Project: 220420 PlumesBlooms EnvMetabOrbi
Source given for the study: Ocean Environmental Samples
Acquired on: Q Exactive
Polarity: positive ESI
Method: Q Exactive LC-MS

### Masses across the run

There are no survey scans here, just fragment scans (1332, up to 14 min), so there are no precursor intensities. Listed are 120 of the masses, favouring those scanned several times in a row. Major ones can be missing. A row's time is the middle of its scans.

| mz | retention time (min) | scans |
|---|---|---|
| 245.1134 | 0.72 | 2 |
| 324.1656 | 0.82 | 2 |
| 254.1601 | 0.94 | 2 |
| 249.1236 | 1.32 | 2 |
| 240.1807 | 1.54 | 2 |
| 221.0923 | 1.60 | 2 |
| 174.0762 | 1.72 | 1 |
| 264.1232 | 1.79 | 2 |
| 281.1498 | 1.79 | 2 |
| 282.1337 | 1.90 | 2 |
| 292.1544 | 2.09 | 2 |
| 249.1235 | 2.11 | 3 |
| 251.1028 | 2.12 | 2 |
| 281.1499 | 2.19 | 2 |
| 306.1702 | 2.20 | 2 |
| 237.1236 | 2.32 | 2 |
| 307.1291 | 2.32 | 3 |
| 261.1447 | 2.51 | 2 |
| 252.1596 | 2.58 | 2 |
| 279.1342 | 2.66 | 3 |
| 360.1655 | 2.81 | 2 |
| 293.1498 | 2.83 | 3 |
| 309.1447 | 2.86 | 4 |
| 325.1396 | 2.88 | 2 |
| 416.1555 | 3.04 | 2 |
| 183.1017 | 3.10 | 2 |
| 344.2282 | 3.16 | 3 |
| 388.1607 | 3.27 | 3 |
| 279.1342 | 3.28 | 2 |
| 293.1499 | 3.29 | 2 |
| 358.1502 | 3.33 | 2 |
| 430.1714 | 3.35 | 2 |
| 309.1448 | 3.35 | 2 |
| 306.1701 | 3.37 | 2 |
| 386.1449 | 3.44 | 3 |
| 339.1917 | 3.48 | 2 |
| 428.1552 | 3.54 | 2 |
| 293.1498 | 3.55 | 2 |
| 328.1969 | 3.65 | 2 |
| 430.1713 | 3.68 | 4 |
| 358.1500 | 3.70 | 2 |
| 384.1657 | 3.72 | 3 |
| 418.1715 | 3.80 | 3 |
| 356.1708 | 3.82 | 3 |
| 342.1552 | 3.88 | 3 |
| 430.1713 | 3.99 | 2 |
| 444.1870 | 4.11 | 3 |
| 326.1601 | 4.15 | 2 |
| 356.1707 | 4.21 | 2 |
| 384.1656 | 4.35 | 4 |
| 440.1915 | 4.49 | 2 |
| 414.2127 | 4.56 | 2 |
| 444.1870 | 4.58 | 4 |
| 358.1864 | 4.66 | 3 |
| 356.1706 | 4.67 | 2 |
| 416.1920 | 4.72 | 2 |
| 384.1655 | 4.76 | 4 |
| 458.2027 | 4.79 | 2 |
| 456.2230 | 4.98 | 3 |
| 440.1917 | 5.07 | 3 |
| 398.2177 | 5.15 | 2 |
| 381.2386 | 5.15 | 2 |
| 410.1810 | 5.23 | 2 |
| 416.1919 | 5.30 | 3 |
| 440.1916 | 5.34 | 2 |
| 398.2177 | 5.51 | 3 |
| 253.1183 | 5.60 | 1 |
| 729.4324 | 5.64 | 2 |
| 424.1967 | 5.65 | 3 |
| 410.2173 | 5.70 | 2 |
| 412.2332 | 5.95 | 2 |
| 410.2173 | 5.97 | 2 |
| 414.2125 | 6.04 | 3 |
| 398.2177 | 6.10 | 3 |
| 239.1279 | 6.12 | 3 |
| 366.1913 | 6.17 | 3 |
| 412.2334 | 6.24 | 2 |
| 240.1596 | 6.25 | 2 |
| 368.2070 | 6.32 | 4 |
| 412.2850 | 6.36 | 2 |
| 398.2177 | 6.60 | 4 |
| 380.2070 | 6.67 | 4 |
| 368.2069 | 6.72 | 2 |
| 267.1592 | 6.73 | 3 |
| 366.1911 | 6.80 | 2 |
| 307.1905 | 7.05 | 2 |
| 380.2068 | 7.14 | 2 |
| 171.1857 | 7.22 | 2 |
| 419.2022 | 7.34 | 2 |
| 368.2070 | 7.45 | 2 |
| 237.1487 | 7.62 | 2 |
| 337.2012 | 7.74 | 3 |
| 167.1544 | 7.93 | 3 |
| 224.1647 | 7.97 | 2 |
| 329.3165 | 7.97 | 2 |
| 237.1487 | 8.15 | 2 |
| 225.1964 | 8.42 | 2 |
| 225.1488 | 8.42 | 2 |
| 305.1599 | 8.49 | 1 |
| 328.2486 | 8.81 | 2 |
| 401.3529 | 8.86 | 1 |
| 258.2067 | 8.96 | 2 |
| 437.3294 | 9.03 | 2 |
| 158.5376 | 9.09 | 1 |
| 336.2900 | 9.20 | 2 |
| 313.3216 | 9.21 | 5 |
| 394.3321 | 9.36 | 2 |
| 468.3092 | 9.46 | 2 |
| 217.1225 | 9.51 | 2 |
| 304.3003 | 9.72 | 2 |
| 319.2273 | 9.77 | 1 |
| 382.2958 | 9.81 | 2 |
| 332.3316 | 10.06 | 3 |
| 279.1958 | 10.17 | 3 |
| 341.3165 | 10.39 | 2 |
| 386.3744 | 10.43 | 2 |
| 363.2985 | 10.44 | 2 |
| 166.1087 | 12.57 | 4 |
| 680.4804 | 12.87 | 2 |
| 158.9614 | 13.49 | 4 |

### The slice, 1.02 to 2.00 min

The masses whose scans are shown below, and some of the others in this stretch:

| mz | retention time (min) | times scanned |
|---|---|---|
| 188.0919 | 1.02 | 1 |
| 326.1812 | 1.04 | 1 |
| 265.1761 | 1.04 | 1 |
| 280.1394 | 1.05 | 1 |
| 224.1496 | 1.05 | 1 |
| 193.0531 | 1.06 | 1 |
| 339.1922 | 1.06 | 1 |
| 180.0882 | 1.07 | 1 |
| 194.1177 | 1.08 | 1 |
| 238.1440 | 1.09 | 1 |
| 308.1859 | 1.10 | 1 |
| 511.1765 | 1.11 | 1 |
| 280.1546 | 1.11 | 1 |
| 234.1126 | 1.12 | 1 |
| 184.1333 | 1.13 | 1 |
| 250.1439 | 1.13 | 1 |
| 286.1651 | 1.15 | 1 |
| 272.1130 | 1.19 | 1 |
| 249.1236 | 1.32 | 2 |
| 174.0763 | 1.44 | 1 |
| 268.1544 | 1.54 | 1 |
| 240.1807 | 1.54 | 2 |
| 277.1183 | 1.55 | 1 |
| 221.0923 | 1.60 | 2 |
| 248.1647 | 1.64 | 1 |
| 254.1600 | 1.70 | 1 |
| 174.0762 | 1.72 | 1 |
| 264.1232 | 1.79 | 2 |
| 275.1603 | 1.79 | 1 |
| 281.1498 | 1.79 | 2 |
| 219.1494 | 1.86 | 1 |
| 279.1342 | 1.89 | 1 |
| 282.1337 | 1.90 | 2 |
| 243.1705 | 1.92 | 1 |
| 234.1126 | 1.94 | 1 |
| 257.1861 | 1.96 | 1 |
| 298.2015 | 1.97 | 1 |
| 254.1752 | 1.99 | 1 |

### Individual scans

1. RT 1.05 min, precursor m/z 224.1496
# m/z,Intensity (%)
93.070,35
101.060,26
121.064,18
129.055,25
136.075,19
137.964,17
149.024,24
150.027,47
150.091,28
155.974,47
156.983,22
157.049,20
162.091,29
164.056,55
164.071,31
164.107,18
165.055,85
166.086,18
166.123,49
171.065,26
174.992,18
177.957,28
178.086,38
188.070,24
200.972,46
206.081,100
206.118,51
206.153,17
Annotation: Ion formula probably C9H22NO5+. This ion alone may not settle the call.

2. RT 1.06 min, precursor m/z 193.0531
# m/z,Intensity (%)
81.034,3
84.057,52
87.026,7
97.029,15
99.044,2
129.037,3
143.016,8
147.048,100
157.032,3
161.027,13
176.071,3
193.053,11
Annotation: Ion C7H13O4S+, likely [M+H]+ of C7H12O4S; structure open.
Assigned peaks:
  87.026 C4H7S+
  97.029 C5H5O2+
  143.016 C6H7O2S+
  147.048 C6H11O2S+
  161.027 C6H9O3S+
  193.053 C7H13O4S+ (precursor)

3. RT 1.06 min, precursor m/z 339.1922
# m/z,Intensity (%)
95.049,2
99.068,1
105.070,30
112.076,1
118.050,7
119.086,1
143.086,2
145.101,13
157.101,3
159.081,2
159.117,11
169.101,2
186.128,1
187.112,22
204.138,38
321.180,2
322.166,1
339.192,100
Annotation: C17H27N2O5+ fits the precursor's mass; [M+H]+ of C17H26N2O5. Structure not assigned.
Assigned peaks:
  95.049 C6H7O+
  105.070 C8H9+
  118.050 C4H8NO3+
  143.086 C11H11+
  145.101 C11H13+
  157.101 C12H13+
  159.081 C11H11O+
  159.117 C12H15+
  169.101 C13H13+
  187.112 C13H15O+
  204.138 C13H18NO+
  321.180 C17H25N2O4+
  339.192 C17H27N2O5+ (precursor)

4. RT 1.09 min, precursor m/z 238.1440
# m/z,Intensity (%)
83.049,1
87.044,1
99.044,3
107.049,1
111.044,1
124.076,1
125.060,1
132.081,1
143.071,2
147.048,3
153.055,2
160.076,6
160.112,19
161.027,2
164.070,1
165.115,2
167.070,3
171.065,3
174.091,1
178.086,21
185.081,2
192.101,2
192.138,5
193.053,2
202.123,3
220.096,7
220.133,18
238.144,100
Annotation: Ion C13H20NO3+, likely [M+H]+ of C13H19NO3; structure open.
Assigned peaks:
  83.049 C5H7O+
  87.044 C4H7O2+
  99.044 C5H7O2+
  107.049 C7H7O+
  124.076 C7H10NO+
  125.060 C7H9O2+
  132.081 C9H10N+
  143.071 C7H11O3+
  153.055 C8H9O3+
  160.076 C10H10NO+
  160.112 C11H14N+
  164.070 C9H10NO2+
  167.070 C9H11O3+
  174.091 C11H12NO+
  178.086 C10H12NO2+
  192.101 C11H14NO2+
  192.138 C12H18NO+
  202.123 C13H16NO+
  220.133 C13H18NO2+
  238.144 C13H20NO3+ (precursor)

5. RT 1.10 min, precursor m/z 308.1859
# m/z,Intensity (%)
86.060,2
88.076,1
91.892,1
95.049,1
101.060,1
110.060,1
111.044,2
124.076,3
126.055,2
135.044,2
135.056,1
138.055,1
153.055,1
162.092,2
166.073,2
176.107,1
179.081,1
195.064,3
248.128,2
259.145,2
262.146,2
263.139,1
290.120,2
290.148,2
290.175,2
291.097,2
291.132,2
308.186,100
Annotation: Ion formula C17H26NO4+; adduct and structure open.
Assigned peaks:
  86.060 C4H8NO+
  88.076 C4H10NO+
  95.049 C6H7O+
  101.060 C5H9O2+
  110.060 C6H8NO+
  111.044 C6H7O2+
  124.076 C7H10NO+
  126.055 C6H8NO2+
  135.044 C8H7O2+
  138.055 C7H8NO2+
  153.055 C8H9O3+
  162.092 C10H12NO+
  176.107 C11H14NO+
  248.128 C14H18NO3+
  290.175 C17H24NO3+
  308.186 C17H26NO4+ (precursor)

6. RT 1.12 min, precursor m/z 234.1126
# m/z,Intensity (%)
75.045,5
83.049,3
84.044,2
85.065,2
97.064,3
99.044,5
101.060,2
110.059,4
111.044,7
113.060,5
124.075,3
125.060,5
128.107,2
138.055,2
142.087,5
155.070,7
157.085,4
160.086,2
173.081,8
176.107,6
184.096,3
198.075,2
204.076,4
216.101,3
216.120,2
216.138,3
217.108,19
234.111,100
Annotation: Ion formula probably C13H16NO3+.
Assigned peaks:
  75.045 C3H7O2+
  83.049 C5H7O+
  84.044 C4H6NO+
  85.065 C5H9O+
  97.064 C6H9O+
  99.044 C5H7O2+
  101.060 C5H9O2+
  110.059 C6H8NO+
  111.044 C6H7O2+
  113.060 C6H9O2+
  124.075 C7H10NO+
  125.060 C7H9O2+
  138.055 C7H8NO2+
  142.087 C7H12NO2+
  155.070 C8H11O3+
  157.085 C8H13O3+
  176.107 C11H14NO+
  234.111 C13H16NO3+ (precursor)

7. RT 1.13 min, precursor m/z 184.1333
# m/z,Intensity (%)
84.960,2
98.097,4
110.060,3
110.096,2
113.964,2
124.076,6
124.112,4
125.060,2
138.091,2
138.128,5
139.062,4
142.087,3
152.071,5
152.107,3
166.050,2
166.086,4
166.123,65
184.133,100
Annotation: Ion C10H18NO2+, likely [M+H]+ of C10H17NO2; structure open.
Assigned peaks:
  98.097 C6H12N+
  110.060 C6H8NO+
  124.076 C7H10NO+
  124.112 C8H14N+
  138.128 C9H16N+
  142.087 C7H12NO2+
  152.107 C9H14NO+
  166.123 C10H16NO+
  184.133 C10H18NO2+ (precursor)

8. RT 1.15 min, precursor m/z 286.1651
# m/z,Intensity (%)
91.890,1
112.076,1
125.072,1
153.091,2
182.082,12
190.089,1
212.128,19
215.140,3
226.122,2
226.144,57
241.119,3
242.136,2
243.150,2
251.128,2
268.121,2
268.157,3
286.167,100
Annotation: Ion formula C14H24NO5+; adduct and structure open.
Assigned peaks:
  182.082 C9H12NO3+
  212.128 C11H18NO3+
  226.144 C12H20NO3+
  286.167 C14H24NO5+ (precursor)

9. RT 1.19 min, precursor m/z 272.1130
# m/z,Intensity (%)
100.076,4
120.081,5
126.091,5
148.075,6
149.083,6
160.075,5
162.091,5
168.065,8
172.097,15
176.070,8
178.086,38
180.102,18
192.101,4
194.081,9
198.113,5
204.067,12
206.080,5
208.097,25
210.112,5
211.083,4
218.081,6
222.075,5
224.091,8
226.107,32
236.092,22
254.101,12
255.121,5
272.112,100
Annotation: Ion C12H18NO6+, likely [M+H]+ of C12H17NO6; structure open.
Assigned peaks:
  100.076 C5H10NO+
  120.081 C8H10N+
  126.091 C7H12NO+
  148.075 C9H10NO+
  149.083 C9H11NO+•
  160.075 C10H10NO+
  162.091 C10H12NO+
  168.065 C8H10NO3+
  172.097 C8H14NO3+
  176.070 C10H10NO2+
  178.086 C10H12NO2+
  180.102 C10H14NO2+
  192.101 C11H14NO2+
  194.081 C10H12NO3+
  198.113 C10H16NO3+
  204.067 C11H10NO3+
  208.097 C11H14NO3+
  210.112 C11H16NO3+
  218.081 C12H12NO3+
  226.107 C11H16NO4+
  236.092 C12H14NO4+
  272.112 C12H18NO6+ (precursor)

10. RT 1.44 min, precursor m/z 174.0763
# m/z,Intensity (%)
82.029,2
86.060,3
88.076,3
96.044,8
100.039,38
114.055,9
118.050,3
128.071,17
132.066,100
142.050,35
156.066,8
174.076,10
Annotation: Ion C7H12NO4+, likely [M+H]+ of C7H11NO4; structure open.
Assigned peaks:
  96.044 C5H6NO+
  100.039 C4H6NO2+
  114.055 C5H8NO2+
  128.071 C6H10NO2+
  132.066 C5H10NO3+
  142.050 C6H8NO3+
  156.066 C7H10NO3+
  174.076 C7H12NO4+ (precursor)

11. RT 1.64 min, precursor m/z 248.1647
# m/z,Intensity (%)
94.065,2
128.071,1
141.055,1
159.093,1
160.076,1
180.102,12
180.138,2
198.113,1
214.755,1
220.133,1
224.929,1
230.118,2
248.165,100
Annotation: Ion formula C15H22NO2+; adduct and structure open.
Assigned peaks:
  94.065 C6H8N+
  128.071 C6H10NO2+
  160.076 C10H10NO+
  180.102 C10H14NO2+
  180.138 C11H18NO+
  220.133 C13H18NO2+
  248.165 C15H22NO2+ (precursor)

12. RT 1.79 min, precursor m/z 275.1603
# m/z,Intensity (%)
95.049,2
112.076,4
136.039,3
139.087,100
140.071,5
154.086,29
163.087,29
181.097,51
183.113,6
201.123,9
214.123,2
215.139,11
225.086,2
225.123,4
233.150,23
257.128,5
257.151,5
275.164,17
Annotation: Ion formula C12H23N2O5+; adduct and structure open.
Assigned peaks:
  139.087 C7H11N2O+
  140.071 C7H10NO2+
  154.086 C8H12NO2+
  163.087 C9H11N2O+
  181.097 C9H13N2O2+
  183.113 C9H15N2O2+
  201.123 C9H17N2O3+
  215.139 C10H19N2O3+
  233.150 C10H21N2O4+

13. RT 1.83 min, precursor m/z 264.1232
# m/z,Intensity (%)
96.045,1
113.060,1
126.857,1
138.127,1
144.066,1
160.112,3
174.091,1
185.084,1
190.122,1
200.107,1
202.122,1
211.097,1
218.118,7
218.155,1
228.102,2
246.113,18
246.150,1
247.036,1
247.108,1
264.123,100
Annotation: Ion C14H18NO4+, likely [M+H]+ of C14H17NO4; structure open.
Assigned peaks:
  96.045 C5H6NO+
  160.112 C11H14N+
  174.091 C11H12NO+
  190.122 C12H16NO+
  200.107 C13H14NO+
  202.122 C13H16NO+
  211.097 C11H15O4+
  218.118 C13H16NO2+
  228.102 C14H14NO2+
  246.113 C14H16NO3+
  264.123 C14H18NO4+ (precursor)

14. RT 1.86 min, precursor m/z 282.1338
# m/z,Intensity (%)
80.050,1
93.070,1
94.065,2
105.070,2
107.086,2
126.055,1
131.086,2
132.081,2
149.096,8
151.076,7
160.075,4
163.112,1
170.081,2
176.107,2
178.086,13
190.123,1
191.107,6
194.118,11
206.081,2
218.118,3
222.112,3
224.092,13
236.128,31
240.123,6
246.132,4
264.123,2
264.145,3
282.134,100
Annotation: Ion C14H20NO5+, likely [M+H]+ of C14H19NO5; structure open.
Assigned peaks:
  80.050 C5H6N+
  93.070 C7H9+
  94.065 C6H8N+
  105.070 C8H9+
  107.086 C8H11+
  126.055 C6H8NO2+
  131.086 C10H11+
  132.081 C9H10N+
  149.096 C10H13O+
  151.076 C9H11O2+
  160.075 C10H10NO+
  163.112 C11H15O+
  170.081 C8H12NO3+
  176.107 C11H14NO+
  178.086 C10H12NO2+
  190.123 C12H16NO+
  191.107 C12H15O2+
  194.118 C11H16NO2+
  206.081 C11H12NO3+
  218.118 C13H16NO2+
  222.112 C12H16NO3+
  224.092 C11H14NO4+
  236.128 C13H18NO3+
  240.123 C12H18NO4+
  264.123 C14H18NO4+
  282.134 C14H20NO5+ (precursor)
Ranked candidates for C14H19NO5 [M+H]+:
  CC(=O)C=CC=C(C)C1CNC(C(=O)O)C1CC(=O)O (in silico), p=22%
  other, p=78%

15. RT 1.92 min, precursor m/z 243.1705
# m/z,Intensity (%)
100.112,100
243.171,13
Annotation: Ion C12H23N2O3+, likely [M+H]+ of C12H22N2O3; structure open.
Assigned peaks:
  100.112 C6H14N+
  243.171 C12H23N2O3+ (precursor)

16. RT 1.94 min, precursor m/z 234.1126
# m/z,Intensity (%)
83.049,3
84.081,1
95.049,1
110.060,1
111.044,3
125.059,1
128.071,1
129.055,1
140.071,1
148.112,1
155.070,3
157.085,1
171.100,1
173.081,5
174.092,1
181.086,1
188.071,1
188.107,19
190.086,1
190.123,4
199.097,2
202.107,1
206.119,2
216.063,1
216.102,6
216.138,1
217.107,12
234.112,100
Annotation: Ion formula probably C13H16NO3+.
Assigned peaks:
  83.049 C5H7O+
  84.081 C5H10N+
  111.044 C6H7O2+
  125.059 C7H9O2+
  128.071 C6H10NO2+
  129.055 C6H9O3+
  155.070 C8H11O3+
  174.092 C11H12NO+
  181.086 C10H13O3+
  188.107 C12H14NO+
  190.123 C12H16NO+
  206.119 C12H16NO2+
  216.102 C13H14NO2+
  234.112 C13H16NO3+ (precursor)

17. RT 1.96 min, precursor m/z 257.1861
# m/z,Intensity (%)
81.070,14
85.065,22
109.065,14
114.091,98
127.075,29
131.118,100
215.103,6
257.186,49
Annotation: Ion formula probably C13H25N2O3+.
Assigned peaks:
  81.070 C6H9+
  85.065 C5H9O+
  109.065 C7H9O+
  114.091 C6H12NO+
  127.075 C7H11O2+
  131.118 C6H15N2O+
  257.186 C13H25N2O3+ (precursor)

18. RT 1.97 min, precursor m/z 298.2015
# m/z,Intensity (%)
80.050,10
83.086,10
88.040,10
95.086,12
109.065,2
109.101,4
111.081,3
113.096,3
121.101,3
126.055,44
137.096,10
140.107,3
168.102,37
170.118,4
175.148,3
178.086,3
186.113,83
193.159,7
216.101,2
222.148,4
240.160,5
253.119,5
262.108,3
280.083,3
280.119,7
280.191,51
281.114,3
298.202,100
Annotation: Ion formula C16H28NO4+; adduct and structure open.
Assigned peaks:
  80.050 C5H6N+
  83.086 C6H11+
  88.040 C3H6NO2+
  95.086 C7H11+
  109.101 C8H13+
  126.055 C6H8NO2+
  137.096 C9H13O+
  168.102 C9H14NO2+
  170.118 C9H16NO2+
  186.113 C9H16NO3+
  193.159 C13H21O+
  222.148 C13H20NO2+
  240.160 C13H22NO3+
  280.191 C16H26NO3+
  298.202 C16H28NO4+ (precursor)

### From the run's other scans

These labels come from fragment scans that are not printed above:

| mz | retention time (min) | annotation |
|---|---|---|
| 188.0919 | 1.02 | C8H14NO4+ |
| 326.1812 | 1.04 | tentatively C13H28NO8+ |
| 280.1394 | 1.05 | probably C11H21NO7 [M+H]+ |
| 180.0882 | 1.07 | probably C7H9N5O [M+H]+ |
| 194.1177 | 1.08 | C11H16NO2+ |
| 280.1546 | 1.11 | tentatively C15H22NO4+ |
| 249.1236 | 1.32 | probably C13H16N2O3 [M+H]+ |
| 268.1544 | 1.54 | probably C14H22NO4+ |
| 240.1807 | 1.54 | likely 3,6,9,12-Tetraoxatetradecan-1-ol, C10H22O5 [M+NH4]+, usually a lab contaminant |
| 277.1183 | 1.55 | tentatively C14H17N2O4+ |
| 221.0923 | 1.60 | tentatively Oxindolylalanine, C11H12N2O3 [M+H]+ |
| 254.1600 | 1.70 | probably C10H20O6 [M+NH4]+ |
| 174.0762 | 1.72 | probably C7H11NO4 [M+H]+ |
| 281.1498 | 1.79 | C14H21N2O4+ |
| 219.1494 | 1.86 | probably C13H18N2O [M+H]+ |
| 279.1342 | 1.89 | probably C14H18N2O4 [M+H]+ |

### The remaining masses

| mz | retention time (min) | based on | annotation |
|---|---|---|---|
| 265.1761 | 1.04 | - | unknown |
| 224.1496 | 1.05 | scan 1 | tentatively C9H22NO5+ |
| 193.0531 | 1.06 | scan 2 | probably C7H12O4S [M+H]+ |
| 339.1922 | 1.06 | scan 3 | probably C17H26N2O5 [M+H]+ |
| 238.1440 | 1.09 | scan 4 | probably C13H19NO3 [M+H]+ |
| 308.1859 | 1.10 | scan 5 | C17H26NO4+ |
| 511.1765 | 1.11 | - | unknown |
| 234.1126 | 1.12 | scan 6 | tentatively C13H16NO3+ |
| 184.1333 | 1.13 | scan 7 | probably C10H17NO2 [M+H]+ |
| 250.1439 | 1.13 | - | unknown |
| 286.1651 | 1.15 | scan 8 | C14H24NO5+ |
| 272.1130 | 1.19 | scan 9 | probably C12H17NO6 [M+H]+ |
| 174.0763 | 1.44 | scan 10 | probably C7H11NO4 [M+H]+ |
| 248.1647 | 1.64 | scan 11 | C15H22NO2+ |
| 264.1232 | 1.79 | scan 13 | probably C14H17NO4 [M+H]+ |
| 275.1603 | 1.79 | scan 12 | C12H23N2O5+ |
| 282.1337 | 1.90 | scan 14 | probably C14H19NO5 [M+H]+ |
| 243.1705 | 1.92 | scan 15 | probably C12H22N2O3 [M+H]+ |
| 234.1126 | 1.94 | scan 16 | tentatively C13H16NO3+ |
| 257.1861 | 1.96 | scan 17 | tentatively C13H25N2O3+ |
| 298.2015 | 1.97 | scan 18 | C16H28NO4+ |
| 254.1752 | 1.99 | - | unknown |